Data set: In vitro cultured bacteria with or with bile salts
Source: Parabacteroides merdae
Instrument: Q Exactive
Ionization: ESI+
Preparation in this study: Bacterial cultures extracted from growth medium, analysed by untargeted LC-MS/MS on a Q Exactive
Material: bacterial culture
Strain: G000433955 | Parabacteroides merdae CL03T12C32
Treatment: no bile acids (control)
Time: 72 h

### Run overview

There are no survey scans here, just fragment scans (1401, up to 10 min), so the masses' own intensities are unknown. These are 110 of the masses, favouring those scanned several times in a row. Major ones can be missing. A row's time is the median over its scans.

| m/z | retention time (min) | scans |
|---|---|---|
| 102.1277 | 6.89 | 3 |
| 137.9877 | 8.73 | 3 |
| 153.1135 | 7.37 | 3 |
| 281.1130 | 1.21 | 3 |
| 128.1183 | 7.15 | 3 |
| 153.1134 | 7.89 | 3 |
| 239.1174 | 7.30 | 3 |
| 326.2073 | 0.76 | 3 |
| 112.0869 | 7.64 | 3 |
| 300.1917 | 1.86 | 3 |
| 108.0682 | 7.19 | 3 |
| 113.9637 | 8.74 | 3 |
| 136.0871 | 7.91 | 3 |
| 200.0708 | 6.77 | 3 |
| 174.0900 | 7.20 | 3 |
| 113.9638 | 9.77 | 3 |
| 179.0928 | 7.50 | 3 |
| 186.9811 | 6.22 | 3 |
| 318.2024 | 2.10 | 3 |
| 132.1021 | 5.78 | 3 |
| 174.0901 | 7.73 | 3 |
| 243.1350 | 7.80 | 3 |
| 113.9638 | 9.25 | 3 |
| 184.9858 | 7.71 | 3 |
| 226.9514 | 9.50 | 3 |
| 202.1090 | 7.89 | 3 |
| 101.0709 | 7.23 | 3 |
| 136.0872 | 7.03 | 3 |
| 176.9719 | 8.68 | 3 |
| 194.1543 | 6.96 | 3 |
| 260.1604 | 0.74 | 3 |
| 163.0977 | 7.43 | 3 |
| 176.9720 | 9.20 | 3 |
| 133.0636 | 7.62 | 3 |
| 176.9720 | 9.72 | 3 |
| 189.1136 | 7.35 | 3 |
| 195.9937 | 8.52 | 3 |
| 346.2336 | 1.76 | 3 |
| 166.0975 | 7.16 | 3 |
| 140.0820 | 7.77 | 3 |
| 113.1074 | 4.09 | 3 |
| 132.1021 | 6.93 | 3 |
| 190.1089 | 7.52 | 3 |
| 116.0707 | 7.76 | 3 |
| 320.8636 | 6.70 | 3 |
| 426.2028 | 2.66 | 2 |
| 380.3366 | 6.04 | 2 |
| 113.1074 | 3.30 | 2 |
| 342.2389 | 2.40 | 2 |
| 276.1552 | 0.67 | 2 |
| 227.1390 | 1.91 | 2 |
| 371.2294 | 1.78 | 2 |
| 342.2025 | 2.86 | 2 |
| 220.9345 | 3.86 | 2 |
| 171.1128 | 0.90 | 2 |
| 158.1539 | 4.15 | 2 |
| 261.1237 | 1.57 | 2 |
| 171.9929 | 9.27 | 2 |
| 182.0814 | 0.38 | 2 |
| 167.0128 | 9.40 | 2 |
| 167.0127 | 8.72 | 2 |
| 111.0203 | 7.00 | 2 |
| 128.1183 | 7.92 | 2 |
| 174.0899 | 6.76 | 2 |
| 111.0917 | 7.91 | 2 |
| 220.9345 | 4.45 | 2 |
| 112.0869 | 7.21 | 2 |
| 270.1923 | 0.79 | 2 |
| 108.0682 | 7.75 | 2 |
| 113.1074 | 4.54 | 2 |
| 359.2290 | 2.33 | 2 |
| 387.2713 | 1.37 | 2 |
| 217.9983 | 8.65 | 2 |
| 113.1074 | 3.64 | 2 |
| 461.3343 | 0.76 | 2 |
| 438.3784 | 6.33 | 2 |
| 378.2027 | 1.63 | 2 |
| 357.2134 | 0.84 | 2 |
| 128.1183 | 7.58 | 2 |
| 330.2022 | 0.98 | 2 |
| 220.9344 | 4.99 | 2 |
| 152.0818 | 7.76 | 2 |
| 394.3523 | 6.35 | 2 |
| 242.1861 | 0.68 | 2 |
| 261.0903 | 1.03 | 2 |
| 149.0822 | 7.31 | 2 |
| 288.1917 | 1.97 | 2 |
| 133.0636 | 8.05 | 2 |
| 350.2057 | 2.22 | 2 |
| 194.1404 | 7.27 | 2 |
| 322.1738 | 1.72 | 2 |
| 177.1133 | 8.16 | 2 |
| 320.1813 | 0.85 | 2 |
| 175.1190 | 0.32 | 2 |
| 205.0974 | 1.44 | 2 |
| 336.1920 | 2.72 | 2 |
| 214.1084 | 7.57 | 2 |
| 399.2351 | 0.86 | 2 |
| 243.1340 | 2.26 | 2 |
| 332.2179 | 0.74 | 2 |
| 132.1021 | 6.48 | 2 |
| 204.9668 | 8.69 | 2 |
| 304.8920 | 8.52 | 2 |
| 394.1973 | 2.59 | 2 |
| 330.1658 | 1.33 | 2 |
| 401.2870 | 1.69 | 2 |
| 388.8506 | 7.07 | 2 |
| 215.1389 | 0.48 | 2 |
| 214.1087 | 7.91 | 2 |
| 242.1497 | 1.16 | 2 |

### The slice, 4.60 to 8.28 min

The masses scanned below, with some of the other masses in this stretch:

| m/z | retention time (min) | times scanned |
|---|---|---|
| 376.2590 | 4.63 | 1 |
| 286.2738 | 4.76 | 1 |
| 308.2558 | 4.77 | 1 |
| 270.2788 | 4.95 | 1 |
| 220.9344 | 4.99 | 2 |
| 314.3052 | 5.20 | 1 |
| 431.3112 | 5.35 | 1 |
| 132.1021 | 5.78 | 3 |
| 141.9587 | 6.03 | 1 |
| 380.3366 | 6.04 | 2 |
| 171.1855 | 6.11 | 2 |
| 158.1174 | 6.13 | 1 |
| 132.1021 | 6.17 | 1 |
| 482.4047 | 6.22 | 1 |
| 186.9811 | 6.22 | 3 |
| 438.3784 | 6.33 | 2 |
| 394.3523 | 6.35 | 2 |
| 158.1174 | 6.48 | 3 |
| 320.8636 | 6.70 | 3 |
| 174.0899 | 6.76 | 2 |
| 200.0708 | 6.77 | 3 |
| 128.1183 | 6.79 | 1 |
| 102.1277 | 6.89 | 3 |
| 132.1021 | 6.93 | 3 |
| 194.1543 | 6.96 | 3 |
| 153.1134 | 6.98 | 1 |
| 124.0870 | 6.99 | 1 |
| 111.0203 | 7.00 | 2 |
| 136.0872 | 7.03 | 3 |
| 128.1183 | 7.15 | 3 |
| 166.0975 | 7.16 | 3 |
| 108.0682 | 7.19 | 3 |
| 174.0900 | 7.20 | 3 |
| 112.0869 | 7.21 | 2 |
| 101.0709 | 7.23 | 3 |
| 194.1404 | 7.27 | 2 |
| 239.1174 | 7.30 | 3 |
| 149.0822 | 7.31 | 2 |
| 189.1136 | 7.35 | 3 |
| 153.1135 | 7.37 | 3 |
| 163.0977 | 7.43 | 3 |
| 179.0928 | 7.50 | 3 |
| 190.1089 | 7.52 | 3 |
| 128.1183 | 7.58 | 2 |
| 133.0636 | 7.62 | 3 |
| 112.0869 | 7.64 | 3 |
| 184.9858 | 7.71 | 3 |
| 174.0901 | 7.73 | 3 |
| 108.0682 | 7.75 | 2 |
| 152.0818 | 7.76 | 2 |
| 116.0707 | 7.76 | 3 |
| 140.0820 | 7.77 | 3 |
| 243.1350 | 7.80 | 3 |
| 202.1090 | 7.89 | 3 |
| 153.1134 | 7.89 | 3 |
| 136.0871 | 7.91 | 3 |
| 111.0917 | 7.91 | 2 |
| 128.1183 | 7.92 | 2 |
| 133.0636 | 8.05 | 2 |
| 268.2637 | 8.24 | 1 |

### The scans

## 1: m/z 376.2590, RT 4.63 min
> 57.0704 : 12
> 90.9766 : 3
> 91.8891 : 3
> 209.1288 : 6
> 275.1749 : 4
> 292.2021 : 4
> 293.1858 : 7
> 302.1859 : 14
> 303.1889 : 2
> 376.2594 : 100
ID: Composition C21H34N3O3+; not identified further.
Peak formulas, by exact mass: 57.0704: C4H9+; 209.1288: C11H17N2O2+; 275.1749: C16H23N2O2+; 292.2021: C16H26N3O2+; 293.1858: C16H25N2O3+; 302.1859: C17H24N3O2+; 376.2594: precursor

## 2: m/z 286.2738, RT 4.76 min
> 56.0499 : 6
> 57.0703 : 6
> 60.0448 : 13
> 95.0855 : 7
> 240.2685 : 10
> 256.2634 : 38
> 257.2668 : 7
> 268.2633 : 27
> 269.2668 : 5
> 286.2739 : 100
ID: Composition C17H36NO2+; not identified further. Class: Organooxygen compounds.
Peak formulas, by exact mass: 56.0499: C3H6N+; 57.0703: C4H9+; 60.0448: C2H6NO+; 95.0855: C7H11+; 240.2685: C16H34N+; 256.2634: C16H34NO+; 268.2633: C17H34NO+; 286.2739: precursor

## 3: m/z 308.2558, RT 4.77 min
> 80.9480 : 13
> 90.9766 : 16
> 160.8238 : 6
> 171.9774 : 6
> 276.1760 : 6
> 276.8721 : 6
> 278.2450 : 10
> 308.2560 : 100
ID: Composition C17H35NNaO2+; not identified further. Another ion of the same compound would help confirm this.

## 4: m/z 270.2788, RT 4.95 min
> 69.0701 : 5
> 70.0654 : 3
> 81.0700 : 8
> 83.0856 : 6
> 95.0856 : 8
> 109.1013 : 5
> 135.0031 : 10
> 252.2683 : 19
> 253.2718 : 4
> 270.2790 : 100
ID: C17H36NO+; most likely C17H35NO as [M+H]+. No structure assigned.
Peak formulas, by exact mass: 69.0701: C5H9+; 70.0654: C4H8N+; 81.0700: C6H9+; 83.0856: C6H11+; 95.0856: C7H11+; 109.1013: C8H13+; 252.2683: C17H34N+; 270.2790: precursor

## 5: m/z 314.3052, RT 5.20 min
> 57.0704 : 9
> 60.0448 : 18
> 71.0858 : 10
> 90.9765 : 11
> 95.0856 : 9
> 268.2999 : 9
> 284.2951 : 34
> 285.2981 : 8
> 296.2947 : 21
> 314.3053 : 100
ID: Composition C19H40NO2+; not identified further.
Candidates for C19H39NO2 [M+H]+, with the chance of each: 0.10 2-amino-1-hydroxynonadecan-3-one, CCCCCCCCCCCCCCCCC(=O)C(N)CO; 0.90 other
Peak formulas, by exact mass: 57.0704: C4H9+; 60.0448: C2H6NO+; 71.0858: C5H11+; 95.0856: C7H11+; 268.2999: C18H38N+; 284.2951: C18H38NO+; 296.2947: C19H38NO+; 314.3053: precursor

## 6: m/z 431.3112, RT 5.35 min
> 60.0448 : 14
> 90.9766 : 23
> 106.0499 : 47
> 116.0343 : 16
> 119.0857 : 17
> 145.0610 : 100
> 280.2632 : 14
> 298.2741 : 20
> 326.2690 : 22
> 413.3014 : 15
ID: C22H43N2O6+; most likely C22H42N2O6 as [M+H]+. No structure assigned. Class: Carboxylic acids and derivatives.
Peak formulas, by exact mass: 60.0448: C2H6NO+; 106.0499: C3H8NO3+; 116.0343: C4H6NO3+; 119.0857: C9H11+; 145.0610: C5H9N2O3+; 280.2632: C18H34NO+; 298.2741: C18H36NO2+; 326.2690: C19H36NO3+; 413.3014: C22H41N2O5+

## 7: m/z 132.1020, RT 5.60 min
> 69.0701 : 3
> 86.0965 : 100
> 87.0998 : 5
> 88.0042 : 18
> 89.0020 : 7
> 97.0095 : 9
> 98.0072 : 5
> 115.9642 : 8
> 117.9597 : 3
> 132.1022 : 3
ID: C6H14NO2+; most likely C6H13NO2 as [M+H]+. No structure assigned. Class: Carboxylic acids and derivatives.
Candidates for C6H13NO2 [M+H]+, with the chance of each: 0.13 Leucine, CC(C)CC(N)C(=O)O; 0.06 Isoleucine, CCC(C)C(N)C(=O)O; 0.04 Norleucine, CCCCC(N)C(=O)O; 0.77 other
Peak formulas, by exact mass: 86.0965: C5H12N+; 132.1022: precursor

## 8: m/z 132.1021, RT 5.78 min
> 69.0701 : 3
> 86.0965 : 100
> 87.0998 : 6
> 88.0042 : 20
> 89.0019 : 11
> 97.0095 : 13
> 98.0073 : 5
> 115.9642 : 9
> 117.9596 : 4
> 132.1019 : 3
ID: C6H14NO2+; most likely C6H13NO2 as [M+H]+. No structure assigned. Class: Carboxylic acids and derivatives.
Candidates for C6H13NO2 [M+H]+, with the chance of each: 0.13 Leucine, CC(C)CC(N)C(=O)O; 0.06 Isoleucine, CCC(C)C(N)C(=O)O; 0.04 Norleucine, CCCCC(N)C(=O)O; 0.77 other
Peak formulas, by exact mass: 86.0965: C5H12N+; 132.1019: precursor

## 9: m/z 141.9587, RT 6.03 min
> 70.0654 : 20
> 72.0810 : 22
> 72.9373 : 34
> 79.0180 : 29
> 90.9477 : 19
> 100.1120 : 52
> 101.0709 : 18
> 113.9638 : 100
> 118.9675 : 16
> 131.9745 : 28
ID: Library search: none. No formula scored well. Precursor loses CO to 113.9638.

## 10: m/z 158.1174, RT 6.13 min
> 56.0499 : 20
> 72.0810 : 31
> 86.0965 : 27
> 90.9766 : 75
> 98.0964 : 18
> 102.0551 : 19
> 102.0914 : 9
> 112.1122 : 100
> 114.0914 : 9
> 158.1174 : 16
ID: C8H16NO2+; most likely C8H15NO2 as [M+H]+. No structure assigned. Class: Carboxylic acids and derivatives.
Candidates for C8H15NO2 [M+H]+, with the chance of each: 0.11 2-(ethenylamino)-4-methylpentanoic acid, C=CNC(CC(C)C)C(=O)O; 0.11 2-methyl-4-(2-methylpropyl)-1,3-oxazolidin-5-one, CC(C)CC1NC(C)OC1=O; 0.78 other
Peak formulas, by exact mass: 56.0499: C3H6N+; 72.0810: C4H10N+; 86.0965: C5H12N+; 98.0964: C6H12N+; 102.0551: C4H8NO2+; 102.0914: C5H12NO+; 112.1122: C7H14N+; 114.0914: C6H12NO+; 158.1174: precursor

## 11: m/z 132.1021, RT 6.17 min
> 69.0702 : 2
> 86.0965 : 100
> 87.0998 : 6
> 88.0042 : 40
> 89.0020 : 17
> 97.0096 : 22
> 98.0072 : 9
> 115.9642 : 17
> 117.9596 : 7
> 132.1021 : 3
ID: C6H14NO2+; most likely C6H13NO2 as [M+H]+. No structure assigned.
Candidates for C6H13NO2 [M+H]+, with the chance of each: 0.13 Leucine, CC(C)CC(N)C(=O)O; 0.06 Isoleucine, CCC(C)C(N)C(=O)O; 0.04 Norleucine, CCCCC(N)C(=O)O; 0.77 other
Peak formulas, by exact mass: 86.0965: C5H12N+; 132.1021: precursor

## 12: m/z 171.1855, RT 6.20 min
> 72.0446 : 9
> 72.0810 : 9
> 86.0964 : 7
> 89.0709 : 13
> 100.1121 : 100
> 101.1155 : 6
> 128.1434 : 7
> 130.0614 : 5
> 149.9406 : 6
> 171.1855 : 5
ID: C10H23N2+; most likely C10H22N2 as [M+H]+. No structure assigned.
Peak formulas, by exact mass: 72.0810: C4H10N+; 86.0964: C5H12N+; 100.1121: C6H14N+; 128.1434: C8H18N+; 171.1855: precursor

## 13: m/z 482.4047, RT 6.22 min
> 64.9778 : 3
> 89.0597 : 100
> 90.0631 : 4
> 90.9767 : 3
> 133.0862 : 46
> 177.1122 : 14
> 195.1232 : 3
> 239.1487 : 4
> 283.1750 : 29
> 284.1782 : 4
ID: C25H56NO7+; most likely C25H52O7 as [M+NH4]+. No structure assigned. Class: Organooxygen compounds.
Candidates for C25H52O7 [M+NH4]+, with the chance of each: 0.28 CCCCCCCCCCCCCOCCOCCOCCOCCOCCOCCO; 0.06 CCCCCCCCCCCC(C)OCCOCCOCCOCCOCCOCCO (in silico); 0.66 other
Peak formulas, by exact mass: 283.1750: C12H27O7+

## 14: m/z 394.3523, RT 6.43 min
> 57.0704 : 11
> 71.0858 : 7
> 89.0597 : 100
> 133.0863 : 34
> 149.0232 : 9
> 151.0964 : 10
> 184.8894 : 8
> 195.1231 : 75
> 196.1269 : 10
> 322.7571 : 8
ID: C21H48NO5+; most likely C21H44O5 as [M+NH4]+. No structure assigned. Class: Organooxygen compounds.
Peak formulas, by exact mass: 57.0704: C4H9+; 71.0858: C5H11+; 151.0964: C6H15O4+; 195.1231: C8H19O5+

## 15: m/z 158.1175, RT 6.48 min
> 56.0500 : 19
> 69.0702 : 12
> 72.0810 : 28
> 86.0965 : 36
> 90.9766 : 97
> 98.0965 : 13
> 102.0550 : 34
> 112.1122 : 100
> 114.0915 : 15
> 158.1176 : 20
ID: C8H16NO2+; most likely C8H15NO2 as [M+H]+. No structure assigned. Class: Carboxylic acids and derivatives.
Candidates for C8H15NO2 [M+H]+, with the chance of each: 0.11 2-(ethenylamino)-4-methylpentanoic acid, C=CNC(CC(C)C)C(=O)O; 0.11 2-methyl-4-(2-methylpropyl)-1,3-oxazolidin-5-one, CC(C)CC1NC(C)OC1=O; 0.78 other
Peak formulas, by exact mass: 56.0500: C3H6N+; 69.0702: C5H9+; 72.0810: C4H10N+; 86.0965: C5H12N+; 98.0965: C6H12N+; 102.0550: C4H8NO2+; 112.1122: C7H14N+; 114.0915: C6H12NO+; 158.1176: precursor

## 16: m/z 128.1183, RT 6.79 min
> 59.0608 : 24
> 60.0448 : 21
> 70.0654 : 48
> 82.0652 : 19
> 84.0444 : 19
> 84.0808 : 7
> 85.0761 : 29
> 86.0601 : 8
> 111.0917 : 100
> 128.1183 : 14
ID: Composition C6H14N3+; not identified further.
Candidates for C6H13N3 [M+H]+, with the chance of each: 0.10 2-(2-methyl-4,5-dihydroimidazol-1-yl)ethanamine, CC1=NCCN1CCN; 0.90 other
Peak formulas, by exact mass: 59.0608: C2H7N2+; 70.0654: C4H8N+; 82.0652: C5H8N+; 84.0808: C5H10N+; 85.0761: C4H9N2+; 111.0917: C6H11N2+; 128.1183: precursor

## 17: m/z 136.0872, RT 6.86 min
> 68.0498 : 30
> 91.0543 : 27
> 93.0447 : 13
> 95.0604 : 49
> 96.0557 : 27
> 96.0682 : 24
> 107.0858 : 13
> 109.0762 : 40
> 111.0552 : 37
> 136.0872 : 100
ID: Composition C7H10N3+; not identified further.
Peak formulas, by exact mass: 68.0498: C4H6N+; 93.0447: C5H5N2+; 95.0604: C5H7N2+; 96.0557: C4H6N3+; 109.0762: C6H9N2+; 136.0872: precursor

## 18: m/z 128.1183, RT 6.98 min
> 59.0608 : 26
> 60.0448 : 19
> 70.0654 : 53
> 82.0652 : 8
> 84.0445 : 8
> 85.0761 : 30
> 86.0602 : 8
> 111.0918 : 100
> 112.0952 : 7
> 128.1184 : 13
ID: Composition C6H14N3+; not identified further.
Candidates for C6H13N3 [M+H]+, with the chance of each: 0.10 2-(2-methyl-4,5-dihydroimidazol-1-yl)ethanamine, CC1=NCCN1CCN; 0.90 other
Peak formulas, by exact mass: 59.0608: C2H7N2+; 70.0654: C4H8N+; 82.0652: C5H8N+; 85.0761: C4H9N2+; 111.0918: C6H11N2+; 128.1184: precursor

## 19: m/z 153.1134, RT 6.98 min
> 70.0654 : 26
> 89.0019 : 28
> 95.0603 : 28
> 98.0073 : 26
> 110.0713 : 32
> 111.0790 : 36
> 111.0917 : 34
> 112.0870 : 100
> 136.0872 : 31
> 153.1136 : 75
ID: Composition C7H13N4+; not identified further.
Peak formulas, by exact mass: 70.0654: C4H8N+; 95.0603: C5H7N2+; 110.0713: C5H8N3+; 111.0917: C6H11N2+; 112.0870: C5H10N3+; 136.0872: C7H10N3+; 153.1136: precursor

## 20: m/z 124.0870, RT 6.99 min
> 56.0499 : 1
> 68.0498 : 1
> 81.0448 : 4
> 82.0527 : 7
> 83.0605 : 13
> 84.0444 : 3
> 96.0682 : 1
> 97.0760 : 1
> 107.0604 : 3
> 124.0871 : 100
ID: Composition C6H10N3+; not identified further.
Peak formulas, by exact mass: 56.0499: C3H6N+; 68.0498: C4H6N+; 81.0448: C4H5N2+; 83.0605: C4H7N2+; 97.0760: C5H9N2+; 107.0604: C6H7N2+; 124.0871: precursor

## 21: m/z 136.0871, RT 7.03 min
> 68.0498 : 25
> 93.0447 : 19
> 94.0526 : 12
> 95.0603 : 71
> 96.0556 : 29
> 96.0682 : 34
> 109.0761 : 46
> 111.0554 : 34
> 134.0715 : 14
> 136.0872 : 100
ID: Composition C7H10N3+; not identified further.
Peak formulas, by exact mass: 68.0498: C4H6N+; 93.0447: C5H5N2+; 94.0526: C5H6N2+•; 95.0603: C5H7N2+; 96.0556: C4H6N3+; 109.0761: C6H9N2+; 136.0872: precursor

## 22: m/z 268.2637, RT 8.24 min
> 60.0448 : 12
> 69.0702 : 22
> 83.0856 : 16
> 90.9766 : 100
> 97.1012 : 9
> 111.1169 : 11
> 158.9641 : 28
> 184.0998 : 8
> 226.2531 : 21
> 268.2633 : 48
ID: Best ion formula, uncertain: C17H34NO+.

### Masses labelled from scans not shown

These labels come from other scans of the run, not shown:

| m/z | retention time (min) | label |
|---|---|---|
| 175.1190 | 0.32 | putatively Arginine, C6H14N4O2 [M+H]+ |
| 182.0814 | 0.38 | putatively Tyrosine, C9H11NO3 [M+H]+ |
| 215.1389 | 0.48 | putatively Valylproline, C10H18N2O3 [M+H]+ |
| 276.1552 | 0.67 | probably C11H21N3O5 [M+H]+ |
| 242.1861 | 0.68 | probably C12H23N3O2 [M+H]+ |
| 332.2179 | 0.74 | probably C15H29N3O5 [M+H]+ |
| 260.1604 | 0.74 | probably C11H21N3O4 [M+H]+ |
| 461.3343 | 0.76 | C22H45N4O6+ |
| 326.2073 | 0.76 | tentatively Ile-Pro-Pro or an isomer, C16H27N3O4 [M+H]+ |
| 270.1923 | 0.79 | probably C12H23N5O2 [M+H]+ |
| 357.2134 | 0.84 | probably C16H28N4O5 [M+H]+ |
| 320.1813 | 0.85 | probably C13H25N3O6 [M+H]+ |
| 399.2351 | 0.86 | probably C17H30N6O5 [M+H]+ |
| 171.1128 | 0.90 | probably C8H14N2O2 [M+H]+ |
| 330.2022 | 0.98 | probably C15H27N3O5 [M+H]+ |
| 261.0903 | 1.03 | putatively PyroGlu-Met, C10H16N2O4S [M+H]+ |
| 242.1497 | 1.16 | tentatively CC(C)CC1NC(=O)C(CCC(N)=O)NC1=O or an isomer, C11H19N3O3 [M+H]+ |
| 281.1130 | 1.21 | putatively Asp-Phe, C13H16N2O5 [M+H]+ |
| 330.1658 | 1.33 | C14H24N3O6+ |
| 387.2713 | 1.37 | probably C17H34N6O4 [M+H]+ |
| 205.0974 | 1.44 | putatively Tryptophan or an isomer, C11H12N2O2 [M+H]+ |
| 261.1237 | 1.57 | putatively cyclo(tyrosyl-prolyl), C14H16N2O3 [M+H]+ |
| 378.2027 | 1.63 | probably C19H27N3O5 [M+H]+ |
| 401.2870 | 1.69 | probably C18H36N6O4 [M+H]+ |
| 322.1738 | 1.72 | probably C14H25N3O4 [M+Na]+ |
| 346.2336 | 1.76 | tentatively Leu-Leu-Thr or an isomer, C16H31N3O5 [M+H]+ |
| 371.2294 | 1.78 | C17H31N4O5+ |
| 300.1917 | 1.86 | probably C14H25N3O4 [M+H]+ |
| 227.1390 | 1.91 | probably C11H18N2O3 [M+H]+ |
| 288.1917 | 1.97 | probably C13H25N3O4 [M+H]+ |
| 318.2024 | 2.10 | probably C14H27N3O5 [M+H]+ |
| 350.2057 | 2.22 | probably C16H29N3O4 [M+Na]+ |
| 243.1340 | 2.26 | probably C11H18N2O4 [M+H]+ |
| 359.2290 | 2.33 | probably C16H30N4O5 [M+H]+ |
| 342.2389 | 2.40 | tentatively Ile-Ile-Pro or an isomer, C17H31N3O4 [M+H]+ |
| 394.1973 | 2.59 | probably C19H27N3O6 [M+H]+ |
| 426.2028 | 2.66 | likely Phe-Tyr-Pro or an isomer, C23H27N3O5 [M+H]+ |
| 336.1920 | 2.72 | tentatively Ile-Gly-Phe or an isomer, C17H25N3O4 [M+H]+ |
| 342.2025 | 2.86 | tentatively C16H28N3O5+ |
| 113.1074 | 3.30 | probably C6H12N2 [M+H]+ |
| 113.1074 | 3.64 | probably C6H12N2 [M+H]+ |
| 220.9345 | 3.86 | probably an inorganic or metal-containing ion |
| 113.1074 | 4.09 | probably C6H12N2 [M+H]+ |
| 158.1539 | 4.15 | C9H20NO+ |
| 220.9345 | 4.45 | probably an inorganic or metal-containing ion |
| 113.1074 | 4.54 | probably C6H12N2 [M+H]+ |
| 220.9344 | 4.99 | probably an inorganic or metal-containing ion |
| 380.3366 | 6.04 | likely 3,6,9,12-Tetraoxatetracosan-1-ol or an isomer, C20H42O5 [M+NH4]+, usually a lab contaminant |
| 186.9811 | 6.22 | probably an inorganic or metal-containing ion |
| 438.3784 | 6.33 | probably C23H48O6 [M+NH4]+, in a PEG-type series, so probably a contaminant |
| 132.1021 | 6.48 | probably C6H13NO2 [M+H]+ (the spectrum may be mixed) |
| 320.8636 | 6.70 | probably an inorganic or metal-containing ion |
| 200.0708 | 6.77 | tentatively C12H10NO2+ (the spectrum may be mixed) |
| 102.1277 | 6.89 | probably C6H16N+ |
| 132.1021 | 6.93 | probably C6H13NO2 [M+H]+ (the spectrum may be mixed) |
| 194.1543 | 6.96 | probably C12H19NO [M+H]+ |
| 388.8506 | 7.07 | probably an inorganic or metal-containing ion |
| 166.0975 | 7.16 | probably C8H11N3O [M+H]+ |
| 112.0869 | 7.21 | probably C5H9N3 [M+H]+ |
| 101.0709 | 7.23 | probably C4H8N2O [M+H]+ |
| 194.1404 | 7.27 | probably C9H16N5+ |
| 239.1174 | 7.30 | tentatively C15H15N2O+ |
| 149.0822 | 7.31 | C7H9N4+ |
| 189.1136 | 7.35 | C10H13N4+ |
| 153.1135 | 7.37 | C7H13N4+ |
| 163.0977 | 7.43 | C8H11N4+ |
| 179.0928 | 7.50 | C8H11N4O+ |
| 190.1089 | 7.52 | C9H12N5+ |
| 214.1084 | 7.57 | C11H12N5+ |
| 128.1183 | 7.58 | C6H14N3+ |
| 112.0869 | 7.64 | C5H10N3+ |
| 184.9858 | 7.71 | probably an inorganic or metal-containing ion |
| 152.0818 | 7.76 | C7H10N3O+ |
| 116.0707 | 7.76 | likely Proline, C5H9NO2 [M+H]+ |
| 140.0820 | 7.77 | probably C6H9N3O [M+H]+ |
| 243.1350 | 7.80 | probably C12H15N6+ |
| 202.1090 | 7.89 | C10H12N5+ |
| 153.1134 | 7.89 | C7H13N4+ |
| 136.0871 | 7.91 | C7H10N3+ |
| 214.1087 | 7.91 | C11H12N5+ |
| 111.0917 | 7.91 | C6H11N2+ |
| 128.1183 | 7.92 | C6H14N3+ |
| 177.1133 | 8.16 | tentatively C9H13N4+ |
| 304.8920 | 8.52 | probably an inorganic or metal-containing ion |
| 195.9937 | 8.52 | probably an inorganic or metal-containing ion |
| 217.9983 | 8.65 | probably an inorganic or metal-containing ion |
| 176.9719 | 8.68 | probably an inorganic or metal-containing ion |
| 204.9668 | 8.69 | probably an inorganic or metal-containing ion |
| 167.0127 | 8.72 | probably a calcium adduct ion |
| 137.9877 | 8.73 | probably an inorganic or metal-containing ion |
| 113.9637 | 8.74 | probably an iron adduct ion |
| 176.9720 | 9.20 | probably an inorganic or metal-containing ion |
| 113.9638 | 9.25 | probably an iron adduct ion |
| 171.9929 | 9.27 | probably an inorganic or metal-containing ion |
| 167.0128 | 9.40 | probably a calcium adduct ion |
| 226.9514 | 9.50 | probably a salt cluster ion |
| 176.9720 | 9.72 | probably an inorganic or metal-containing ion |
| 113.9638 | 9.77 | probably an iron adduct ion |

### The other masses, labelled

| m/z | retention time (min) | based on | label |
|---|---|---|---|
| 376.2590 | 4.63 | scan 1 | C21H34N3O3+ |
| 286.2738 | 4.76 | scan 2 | C17H36NO2+ |
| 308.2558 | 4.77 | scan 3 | probably C17H35NNaO2+ |
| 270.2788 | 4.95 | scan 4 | probably C17H35NO [M+H]+ |
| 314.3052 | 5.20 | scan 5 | C19H40NO2+ |
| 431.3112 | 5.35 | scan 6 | probably C22H42N2O6 [M+H]+ |
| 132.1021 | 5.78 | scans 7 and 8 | probably C6H13NO2 [M+H]+ |
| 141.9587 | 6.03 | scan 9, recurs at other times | unknown (perhaps background, or a peak's tail) |
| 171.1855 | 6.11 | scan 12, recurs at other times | probably C10H22N2 [M+H]+ (perhaps background, or a peak's tail) |
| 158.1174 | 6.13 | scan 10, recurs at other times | probably C8H15NO2 [M+H]+ (perhaps background, or a peak's tail) |
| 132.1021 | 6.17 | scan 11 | probably C6H13NO2 [M+H]+ |
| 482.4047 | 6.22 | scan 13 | probably C25H52O7 [M+NH4]+, in a PEG-type series, so probably a contaminant |
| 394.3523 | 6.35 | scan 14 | probably C21H44O5 [M+NH4]+, in a PEG-type series, so probably a contaminant |
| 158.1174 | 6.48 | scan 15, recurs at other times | probably C8H15NO2 [M+H]+ (perhaps background, or a peak's tail) |
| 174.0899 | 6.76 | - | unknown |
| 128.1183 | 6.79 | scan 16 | C6H14N3+ |
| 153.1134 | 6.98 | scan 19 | C7H13N4+ |
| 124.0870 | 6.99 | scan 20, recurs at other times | C6H10N3+ (perhaps background, or a peak's tail) |
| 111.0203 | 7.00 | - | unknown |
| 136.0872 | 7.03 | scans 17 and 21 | C7H10N3+ |
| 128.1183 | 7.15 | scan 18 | C6H14N3+ |
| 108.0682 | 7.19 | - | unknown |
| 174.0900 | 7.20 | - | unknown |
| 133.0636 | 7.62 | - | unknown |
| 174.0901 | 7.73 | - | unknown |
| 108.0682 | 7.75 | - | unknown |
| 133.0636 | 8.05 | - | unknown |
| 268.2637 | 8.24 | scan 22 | tentatively C17H34NO+ |